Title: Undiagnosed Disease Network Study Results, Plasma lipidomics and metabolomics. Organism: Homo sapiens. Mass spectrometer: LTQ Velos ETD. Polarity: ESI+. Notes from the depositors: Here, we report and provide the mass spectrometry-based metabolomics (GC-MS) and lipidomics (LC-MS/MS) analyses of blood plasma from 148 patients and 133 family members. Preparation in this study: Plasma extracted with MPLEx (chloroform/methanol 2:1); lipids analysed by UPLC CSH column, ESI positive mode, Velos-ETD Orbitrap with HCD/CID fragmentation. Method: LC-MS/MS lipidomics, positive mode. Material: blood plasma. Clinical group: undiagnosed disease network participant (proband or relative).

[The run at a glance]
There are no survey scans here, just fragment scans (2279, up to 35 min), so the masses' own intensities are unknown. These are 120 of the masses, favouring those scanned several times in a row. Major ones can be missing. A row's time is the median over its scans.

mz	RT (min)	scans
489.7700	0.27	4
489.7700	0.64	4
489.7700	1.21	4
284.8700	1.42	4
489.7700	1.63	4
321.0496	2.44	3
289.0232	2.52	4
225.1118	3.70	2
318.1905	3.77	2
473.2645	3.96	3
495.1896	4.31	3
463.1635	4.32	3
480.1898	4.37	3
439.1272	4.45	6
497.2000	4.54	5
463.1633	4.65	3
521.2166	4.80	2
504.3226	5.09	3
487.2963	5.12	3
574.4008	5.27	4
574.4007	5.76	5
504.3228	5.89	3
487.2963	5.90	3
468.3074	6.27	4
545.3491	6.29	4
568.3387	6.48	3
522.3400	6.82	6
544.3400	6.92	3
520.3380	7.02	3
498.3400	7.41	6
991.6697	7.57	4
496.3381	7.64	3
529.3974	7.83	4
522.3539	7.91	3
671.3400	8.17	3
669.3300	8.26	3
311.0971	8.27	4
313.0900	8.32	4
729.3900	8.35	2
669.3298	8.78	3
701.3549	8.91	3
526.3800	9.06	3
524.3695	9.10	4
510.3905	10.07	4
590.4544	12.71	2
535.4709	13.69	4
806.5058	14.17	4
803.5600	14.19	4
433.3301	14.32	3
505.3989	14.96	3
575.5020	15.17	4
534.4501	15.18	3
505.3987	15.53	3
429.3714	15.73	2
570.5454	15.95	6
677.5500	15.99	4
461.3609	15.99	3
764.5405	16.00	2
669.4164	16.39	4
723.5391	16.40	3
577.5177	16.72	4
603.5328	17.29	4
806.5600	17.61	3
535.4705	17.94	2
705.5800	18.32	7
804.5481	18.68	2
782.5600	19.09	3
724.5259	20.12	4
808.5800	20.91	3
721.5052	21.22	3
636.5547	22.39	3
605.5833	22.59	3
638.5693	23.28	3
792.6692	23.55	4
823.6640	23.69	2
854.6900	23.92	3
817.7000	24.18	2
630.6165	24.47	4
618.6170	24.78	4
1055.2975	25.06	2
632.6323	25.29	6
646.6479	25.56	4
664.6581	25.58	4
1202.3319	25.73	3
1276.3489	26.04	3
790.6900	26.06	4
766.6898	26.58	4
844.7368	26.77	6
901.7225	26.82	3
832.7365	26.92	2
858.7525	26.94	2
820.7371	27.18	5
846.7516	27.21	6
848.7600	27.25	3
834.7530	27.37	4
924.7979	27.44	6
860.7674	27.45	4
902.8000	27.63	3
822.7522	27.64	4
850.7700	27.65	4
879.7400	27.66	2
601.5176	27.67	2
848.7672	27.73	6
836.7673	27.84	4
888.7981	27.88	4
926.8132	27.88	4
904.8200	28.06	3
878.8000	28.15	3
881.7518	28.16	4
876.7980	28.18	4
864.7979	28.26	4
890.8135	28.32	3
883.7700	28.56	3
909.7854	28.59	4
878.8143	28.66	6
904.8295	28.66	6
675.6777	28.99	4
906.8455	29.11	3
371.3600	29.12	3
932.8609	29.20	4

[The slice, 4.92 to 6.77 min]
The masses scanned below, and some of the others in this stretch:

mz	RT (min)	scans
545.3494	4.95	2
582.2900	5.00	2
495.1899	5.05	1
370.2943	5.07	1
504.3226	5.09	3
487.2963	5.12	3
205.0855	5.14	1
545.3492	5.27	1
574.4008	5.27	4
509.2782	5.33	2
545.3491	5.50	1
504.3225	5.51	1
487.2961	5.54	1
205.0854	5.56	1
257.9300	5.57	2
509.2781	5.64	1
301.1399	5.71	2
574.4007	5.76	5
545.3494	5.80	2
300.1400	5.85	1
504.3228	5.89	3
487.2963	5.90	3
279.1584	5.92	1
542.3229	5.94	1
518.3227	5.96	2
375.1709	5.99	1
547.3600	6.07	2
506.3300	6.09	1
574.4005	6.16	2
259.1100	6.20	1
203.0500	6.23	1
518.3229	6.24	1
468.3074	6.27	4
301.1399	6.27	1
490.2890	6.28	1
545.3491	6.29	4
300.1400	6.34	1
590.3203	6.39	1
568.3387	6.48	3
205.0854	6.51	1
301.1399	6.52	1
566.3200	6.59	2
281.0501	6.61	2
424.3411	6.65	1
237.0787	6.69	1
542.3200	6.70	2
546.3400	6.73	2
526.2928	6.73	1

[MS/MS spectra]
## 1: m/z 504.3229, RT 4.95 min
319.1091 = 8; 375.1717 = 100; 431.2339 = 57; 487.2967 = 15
Ion formula probably C29H47NO4P+. (p = 0.59).
Chance of each structure for C29H43O4P [M+NH4]+:
CC(C)(C)c1cc2c(c(C(C)(C)C)c1)OP(=O)(O)Oc1c(cc(C(C)(C)C)cc1C(C)(C)C)C2 0.47
none of these 0.53
Assigned peaks:
m/z 487.2967 C29H44O4P+
m/z 431.2339 C25H36O4P+
m/z 375.1717 C21H28O4P+
m/z 319.1091 C17H20O4P+

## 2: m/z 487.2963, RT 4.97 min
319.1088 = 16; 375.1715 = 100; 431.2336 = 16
Tentatively CC(C)(C)c1cc2c(c(C(C)(C)C)c1)OP(=O)(O)Oc1c(cc(C(C)(C)C)cc1C(C)(C)C)C2 (C29H43O4P, [M+H]+). (p = 0.53). Likely class: Organic phosphoric acids and derivatives.
Chance of each structure for C29H43O4P [M+H]+:
CC(C)(C)c1cc2c(c(C(C)(C)C)c1)OP(=O)(O)Oc1c(cc(C(C)(C)C)cc1C(C)(C)C)C2 0.53
CC(C)(C)c1ccc2c(C(C)(C)C)c1Cc1c(C(C)(C)C)ccc(c1C(C)(C)C)OP(=O)(O)O2 0.04
COP1(=O)Oc2c(cc(C(C)(C)C)cc2C(C)(C)C)-c2cc(C(C)(C)C)cc(C(C)(C)C)c2O1 0.04
CC(C)(C)c1cc2c(c(C(C)(C)C)c1)Cc1c(cc(C(C)(C)C)cc1C(C)(C)C)OP(=O)(O)O2 0.04
none of these 0.35
Assigned peaks:
m/z 431.2336 C25H36O4P+
m/z 375.1715 C21H28O4P+
m/z 319.1088 C17H20O4P+

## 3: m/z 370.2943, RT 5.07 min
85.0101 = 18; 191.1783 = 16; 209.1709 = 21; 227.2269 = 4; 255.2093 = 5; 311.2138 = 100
Ion formula probably C21H40NO4+. This scan alone may not settle the call. Some main peaks are unassigned, so the spectrum may be mixed.

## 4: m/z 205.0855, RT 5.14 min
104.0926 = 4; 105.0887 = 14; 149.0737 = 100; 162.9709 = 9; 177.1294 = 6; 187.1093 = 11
Ion formula probably C12H13O3+. This scan alone may not settle the call. Some main peaks are unassigned, so the spectrum may be mixed.

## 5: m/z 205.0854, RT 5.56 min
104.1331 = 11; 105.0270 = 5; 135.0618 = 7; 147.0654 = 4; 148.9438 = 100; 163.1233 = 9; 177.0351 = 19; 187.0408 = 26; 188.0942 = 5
Ion formula probably C12H13O3+. This scan alone may not settle the call. Some main peaks are unassigned, so the spectrum may be mixed.

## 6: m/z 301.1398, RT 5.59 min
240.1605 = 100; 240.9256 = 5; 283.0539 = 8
The ion is C16H22NaO4+. This ion alone may not settle the call.

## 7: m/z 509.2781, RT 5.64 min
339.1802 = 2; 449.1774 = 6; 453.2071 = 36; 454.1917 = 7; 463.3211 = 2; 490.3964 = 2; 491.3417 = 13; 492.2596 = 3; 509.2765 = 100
Ion formula probably C29H43NaO4P+. This ion alone may not settle the call.

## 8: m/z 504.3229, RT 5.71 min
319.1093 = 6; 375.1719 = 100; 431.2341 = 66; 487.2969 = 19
Ion formula probably C29H47NO4P+. (p = 0.59).
Chance of each structure for C29H43O4P [M+NH4]+:
CC(C)(C)c1cc2c(c(C(C)(C)C)c1)OP(=O)(O)Oc1c(cc(C(C)(C)C)cc1C(C)(C)C)C2 0.47
none of these 0.53
Assigned peaks:
m/z 487.2969 C29H44O4P+
m/z 431.2341 C25H36O4P+
m/z 375.1719 C21H28O4P+
m/z 319.1093 C17H20O4P+

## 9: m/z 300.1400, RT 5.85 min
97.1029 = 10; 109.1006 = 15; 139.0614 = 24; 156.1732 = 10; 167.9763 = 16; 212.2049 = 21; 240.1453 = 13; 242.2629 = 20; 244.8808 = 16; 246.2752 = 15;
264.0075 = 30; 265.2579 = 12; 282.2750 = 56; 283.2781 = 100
Fragments with one fitting formula: 139.0614 C5H7N4O+, 109.1006 C8H13+.

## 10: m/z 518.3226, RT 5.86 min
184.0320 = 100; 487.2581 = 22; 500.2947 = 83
The ion is C26H49NO7P+. This scan alone may not settle the call. Some main peaks are unassigned, so the spectrum may be mixed.

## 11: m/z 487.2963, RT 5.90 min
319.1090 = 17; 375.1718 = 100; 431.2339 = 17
Tentatively CC(C)(C)c1cc2c(c(C(C)(C)C)c1)OP(=O)(O)Oc1c(cc(C(C)(C)C)cc1C(C)(C)C)C2 (C29H43O4P, [M+H]+). (p = 0.54). Likely class: Organic phosphoric acids and derivatives.
Chance of each structure for C29H43O4P [M+H]+:
CC(C)(C)c1cc2c(c(C(C)(C)C)c1)OP(=O)(O)Oc1c(cc(C(C)(C)C)cc1C(C)(C)C)C2 0.54
CC(C)(C)c1ccc2c(C(C)(C)C)c1Cc1c(C(C)(C)C)ccc(c1C(C)(C)C)OP(=O)(O)O2 0.04
COP1(=O)Oc2c(cc(C(C)(C)C)cc2C(C)(C)C)-c2cc(C(C)(C)C)cc(C(C)(C)C)c2O1 0.04
CC(C)(C)c1cc2c(c(C(C)(C)C)c1)Cc1c(cc(C(C)(C)C)cc1C(C)(C)C)OP(=O)(O)O2 0.04
none of these 0.34
Assigned peaks:
m/z 431.2339 C25H36O4P+
m/z 375.1718 C21H28O4P+
m/z 319.1090 C17H20O4P+

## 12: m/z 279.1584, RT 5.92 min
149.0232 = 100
[M+H]+ of C16H22O4; a weak lead is Dibutyl phthalate, CCCCOC(=O)c1ccccc1C(=O)OCCCC or something close to it. (p = 0.52).
Assigned peaks:
m/z 149.0232 C8H5O3+

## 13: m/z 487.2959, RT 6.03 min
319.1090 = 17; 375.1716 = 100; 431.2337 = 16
Tentatively CC(C)(C)c1cc2c(c(C(C)(C)C)c1)OP(=O)(O)Oc1c(cc(C(C)(C)C)cc1C(C)(C)C)C2 (C29H43O4P, [M+H]+). (p = 0.53).
Chance of each structure for C29H43O4P [M+H]+:
CC(C)(C)c1cc2c(c(C(C)(C)C)c1)OP(=O)(O)Oc1c(cc(C(C)(C)C)cc1C(C)(C)C)C2 0.53
CC(C)(C)c1ccc2c(C(C)(C)C)c1Cc1c(C(C)(C)C)ccc(c1C(C)(C)C)OP(=O)(O)O2 0.04
COP1(=O)Oc2c(cc(C(C)(C)C)cc2C(C)(C)C)-c2cc(C(C)(C)C)cc(C(C)(C)C)c2O1 0.04
CC(C)(C)c1cc2c(c(C(C)(C)C)c1)Cc1c(cc(C(C)(C)C)cc1C(C)(C)C)OP(=O)(O)O2 0.04
none of these 0.35
Assigned peaks:
m/z 431.2337 C25H36O4P+
m/z 375.1716 C21H28O4P+
m/z 319.1090 C17H20O4P+

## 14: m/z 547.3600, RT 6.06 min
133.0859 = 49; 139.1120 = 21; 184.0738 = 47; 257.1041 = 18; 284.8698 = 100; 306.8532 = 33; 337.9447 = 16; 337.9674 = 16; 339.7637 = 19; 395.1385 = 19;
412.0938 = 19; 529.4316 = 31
Fragments with one fitting formula: 139.1120 C9H15O+, 133.0859 C6H13O3+.

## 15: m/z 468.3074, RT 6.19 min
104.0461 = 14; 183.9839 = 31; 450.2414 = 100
Ion formula probably C22H47NO7P+. Some main peaks are unassigned, so the spectrum may be mixed.

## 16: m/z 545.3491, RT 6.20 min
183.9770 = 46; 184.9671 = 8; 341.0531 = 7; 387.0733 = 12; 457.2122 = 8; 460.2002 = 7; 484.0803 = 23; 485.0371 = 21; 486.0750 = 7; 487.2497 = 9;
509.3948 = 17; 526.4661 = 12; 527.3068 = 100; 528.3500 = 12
Ion formula probably C31H50N2O4P+. This ion alone may not settle the call. Some main peaks are unassigned, so the spectrum may be mixed.

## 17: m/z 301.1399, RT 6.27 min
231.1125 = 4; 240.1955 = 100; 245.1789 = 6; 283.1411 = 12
The ion is C16H22NaO4+. This ion alone may not settle the call.

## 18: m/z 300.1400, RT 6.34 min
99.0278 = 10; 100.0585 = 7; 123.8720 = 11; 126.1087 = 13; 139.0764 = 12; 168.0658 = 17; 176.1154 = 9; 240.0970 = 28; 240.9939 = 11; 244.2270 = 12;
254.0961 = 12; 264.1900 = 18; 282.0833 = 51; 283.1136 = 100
Losses from the precursor: NH3 to 283.1136.

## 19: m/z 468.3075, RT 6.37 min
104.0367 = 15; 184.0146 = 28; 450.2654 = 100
The ion is C22H47NO7P+. This scan alone may not settle the call. Some main peaks are unassigned, so the spectrum may be mixed.

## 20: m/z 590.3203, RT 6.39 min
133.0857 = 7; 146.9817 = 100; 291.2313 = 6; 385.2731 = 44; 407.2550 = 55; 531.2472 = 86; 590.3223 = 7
Likely the lipid LPC 22:6 (C30H50NO7P, [M+Na]+). (p = 0.76).
Assigned peaks:
m/z 590.3223 C30H50NNaO7P+ precursor
m/z 531.2472 C27H41NaO7P+
m/z 385.2731 C25H37O3+
m/z 291.2313 C19H31O2+
m/z 146.9817 C2H5NaO4P+

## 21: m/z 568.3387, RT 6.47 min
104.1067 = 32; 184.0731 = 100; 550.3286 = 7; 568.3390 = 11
Likely the lipid LPC 22:6 (C30H50NO7P, [M+H]+). (p = 0.84).
Assigned peaks:
m/z 568.3390 C30H51NO7P+ precursor
m/z 550.3286 C30H49NO6P+
m/z 184.0731 C5H15NO4P+
m/z 104.1067 C5H14NO+

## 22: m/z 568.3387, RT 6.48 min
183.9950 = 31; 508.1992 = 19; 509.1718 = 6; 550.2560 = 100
The ion is C30H51NO7P+. This scan alone may not settle the call. Some main peaks are unassigned, so the spectrum may be mixed.

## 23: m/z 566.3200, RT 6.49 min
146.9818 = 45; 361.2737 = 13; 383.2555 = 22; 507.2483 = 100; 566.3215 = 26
Likely the lipid LPC 20:4 (C28H50NO7P, [M+Na]+). (p = 0.85).
Assigned peaks:
m/z 566.3215 C28H50NNaO7P+ precursor
m/z 507.2483 C25H41NaO7P+
m/z 361.2737 C23H37O3+
m/z 146.9818 C2H5NaO4P+

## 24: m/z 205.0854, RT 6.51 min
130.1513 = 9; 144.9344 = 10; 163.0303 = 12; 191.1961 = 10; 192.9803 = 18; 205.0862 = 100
Ion formula probably C12H13O3+.

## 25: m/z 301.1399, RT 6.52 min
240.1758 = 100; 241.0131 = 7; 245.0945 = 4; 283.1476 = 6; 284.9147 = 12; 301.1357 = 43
The ion is C16H22NaO4+. This ion alone may not settle the call.

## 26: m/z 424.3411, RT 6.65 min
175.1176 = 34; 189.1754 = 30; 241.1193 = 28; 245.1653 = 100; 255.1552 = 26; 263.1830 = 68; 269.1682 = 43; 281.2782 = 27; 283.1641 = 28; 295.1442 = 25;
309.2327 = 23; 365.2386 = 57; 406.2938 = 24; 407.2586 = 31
Ion formula probably C25H46NO4+. This scan alone may not settle the call.

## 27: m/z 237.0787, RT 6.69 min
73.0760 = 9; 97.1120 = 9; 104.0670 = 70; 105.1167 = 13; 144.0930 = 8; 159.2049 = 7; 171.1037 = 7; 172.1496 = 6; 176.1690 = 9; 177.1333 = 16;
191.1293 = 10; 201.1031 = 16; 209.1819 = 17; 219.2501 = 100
Losses from the precursor: HCl to 201.1031. Fragments with one fitting formula: 73.0760 C3H9N2+.

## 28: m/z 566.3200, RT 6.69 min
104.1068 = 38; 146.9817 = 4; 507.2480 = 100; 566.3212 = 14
Likely the lipid LPC 20:4 (C28H50NO7P, [M+Na]+). (p = 0.89).
Assigned peaks:
m/z 566.3212 C28H50NNaO7P+ precursor
m/z 507.2480 C25H41NaO7P+
m/z 146.9817 C2H5NaO4P+
m/z 104.1068 C5H14NO+

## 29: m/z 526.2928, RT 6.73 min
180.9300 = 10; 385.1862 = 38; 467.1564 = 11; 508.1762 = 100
Ion formula probably C27H45NO7P+. This scan alone may not settle the call.

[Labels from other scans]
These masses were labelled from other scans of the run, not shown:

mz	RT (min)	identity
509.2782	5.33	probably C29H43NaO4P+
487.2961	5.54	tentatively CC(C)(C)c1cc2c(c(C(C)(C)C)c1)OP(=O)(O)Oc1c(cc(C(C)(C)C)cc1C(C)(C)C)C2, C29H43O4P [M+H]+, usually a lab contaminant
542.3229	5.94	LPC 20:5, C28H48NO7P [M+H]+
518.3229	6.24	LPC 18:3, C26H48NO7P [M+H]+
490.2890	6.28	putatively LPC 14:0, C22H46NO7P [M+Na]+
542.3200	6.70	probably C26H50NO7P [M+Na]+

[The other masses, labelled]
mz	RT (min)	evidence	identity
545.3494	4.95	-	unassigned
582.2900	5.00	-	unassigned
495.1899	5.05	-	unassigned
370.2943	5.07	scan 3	tentatively C21H40NO4+ (the spectrum may be mixed)
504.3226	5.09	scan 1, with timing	probably [M+NH4]+ of the molecule that gives 487.2963 (C29H43O4P), usually a lab contaminant
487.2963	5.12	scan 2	tentatively CC(C)(C)c1cc2c(c(C(C)(C)C)c1)OP(=O)(O)Oc1c(cc(C(C)(C)C)cc1C(C)(C)C)C2, C29H43O4P [M+H]+, usually a lab contaminant
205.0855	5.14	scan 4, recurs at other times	tentatively C12H13O3+ (the spectrum may be mixed) (perhaps background, or a peak's tail)
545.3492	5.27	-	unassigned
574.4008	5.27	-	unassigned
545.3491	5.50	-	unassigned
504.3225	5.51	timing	probably [M+NH4]+ of the molecule that gives 487.2961 (C29H43O4P), usually a lab contaminant
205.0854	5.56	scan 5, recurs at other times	tentatively C12H13O3+ (the spectrum may be mixed) (perhaps background, or a peak's tail)
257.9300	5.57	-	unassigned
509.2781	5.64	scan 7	tentatively C29H43NaO4P+
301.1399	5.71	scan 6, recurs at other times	probably C16H22NaO4+ (perhaps background, or a peak's tail)
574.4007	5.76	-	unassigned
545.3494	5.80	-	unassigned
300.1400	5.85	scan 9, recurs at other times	unassigned (perhaps background, or a peak's tail)
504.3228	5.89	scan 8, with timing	probably [M+NH4]+ of the molecule that gives 487.2963 (C29H43O4P), usually a lab contaminant
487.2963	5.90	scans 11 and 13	tentatively CC(C)(C)c1cc2c(c(C(C)(C)C)c1)OP(=O)(O)Oc1c(cc(C(C)(C)C)cc1C(C)(C)C)C2, C29H43O4P [M+H]+, usually a lab contaminant
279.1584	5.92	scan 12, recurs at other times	tentatively Dibutyl phthalate or an isomer, C16H22O4 [M+H]+, usually a lab contaminant (perhaps background, or a peak's tail)
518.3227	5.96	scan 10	probably C26H49NO7P+ (the spectrum may be mixed)
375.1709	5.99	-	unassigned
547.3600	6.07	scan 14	unassigned
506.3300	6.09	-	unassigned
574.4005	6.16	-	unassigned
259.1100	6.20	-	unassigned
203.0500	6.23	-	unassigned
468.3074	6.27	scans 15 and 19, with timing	probably [M+H]+ of the molecule that gives 490.2890 (putatively LPC 14:0)
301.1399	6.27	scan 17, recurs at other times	probably C16H22NaO4+ (perhaps background, or a peak's tail)
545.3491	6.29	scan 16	tentatively C31H50N2O4P+ (the spectrum may be mixed)
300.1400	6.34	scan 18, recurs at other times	unassigned (perhaps background, or a peak's tail)
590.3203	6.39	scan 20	likely LPC 22:6, C30H50NO7P [M+Na]+
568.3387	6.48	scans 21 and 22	likely LPC 22:6, C30H50NO7P [M+H]+
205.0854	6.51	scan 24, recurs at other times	tentatively C12H13O3+ (perhaps background, or a peak's tail)
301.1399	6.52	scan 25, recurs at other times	probably C16H22NaO4+ (perhaps background, or a peak's tail)
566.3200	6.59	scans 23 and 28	likely LPC 20:4, C28H50NO7P [M+Na]+
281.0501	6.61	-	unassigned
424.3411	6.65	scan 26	tentatively C25H46NO4+
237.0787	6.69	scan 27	unassigned
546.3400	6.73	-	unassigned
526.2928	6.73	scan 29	tentatively C27H45NO7P+

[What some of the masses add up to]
- At 5.12 min, 2 masses probably come from one molecule, tentatively CC(C)(C)c1cc2c(c(C(C)(C)C)c1)OP(=O)(O)Oc1c(cc(C(C)(C)C)cc1C(C)(C)C)C2 (C29H43O4P), usually a lab contaminant: 487.2963 [M+H]+ and 504.3226 [M+NH4]+.
- At 5.54 min, 2 masses probably come from one molecule, tentatively CC(C)(C)c1cc2c(c(C(C)(C)C)c1)OP(=O)(O)Oc1c(cc(C(C)(C)C)cc1C(C)(C)C)C2 (C29H43O4P), usually a lab contaminant: 487.2961 [M+H]+ and 504.3225 [M+NH4]+.
- At 5.90 min, 2 masses probably come from one molecule, tentatively CC(C)(C)c1cc2c(c(C(C)(C)C)c1)OP(=O)(O)Oc1c(cc(C(C)(C)C)cc1C(C)(C)C)C2 (C29H43O4P), usually a lab contaminant: 487.2963 [M+H]+ and 504.3228 [M+NH4]+.
- At 6.28 min, 2 masses probably come from one molecule, putatively LPC 14:0 (C22H46NO7P): 490.2890 [M+Na]+ and 468.3074 [M+H]+.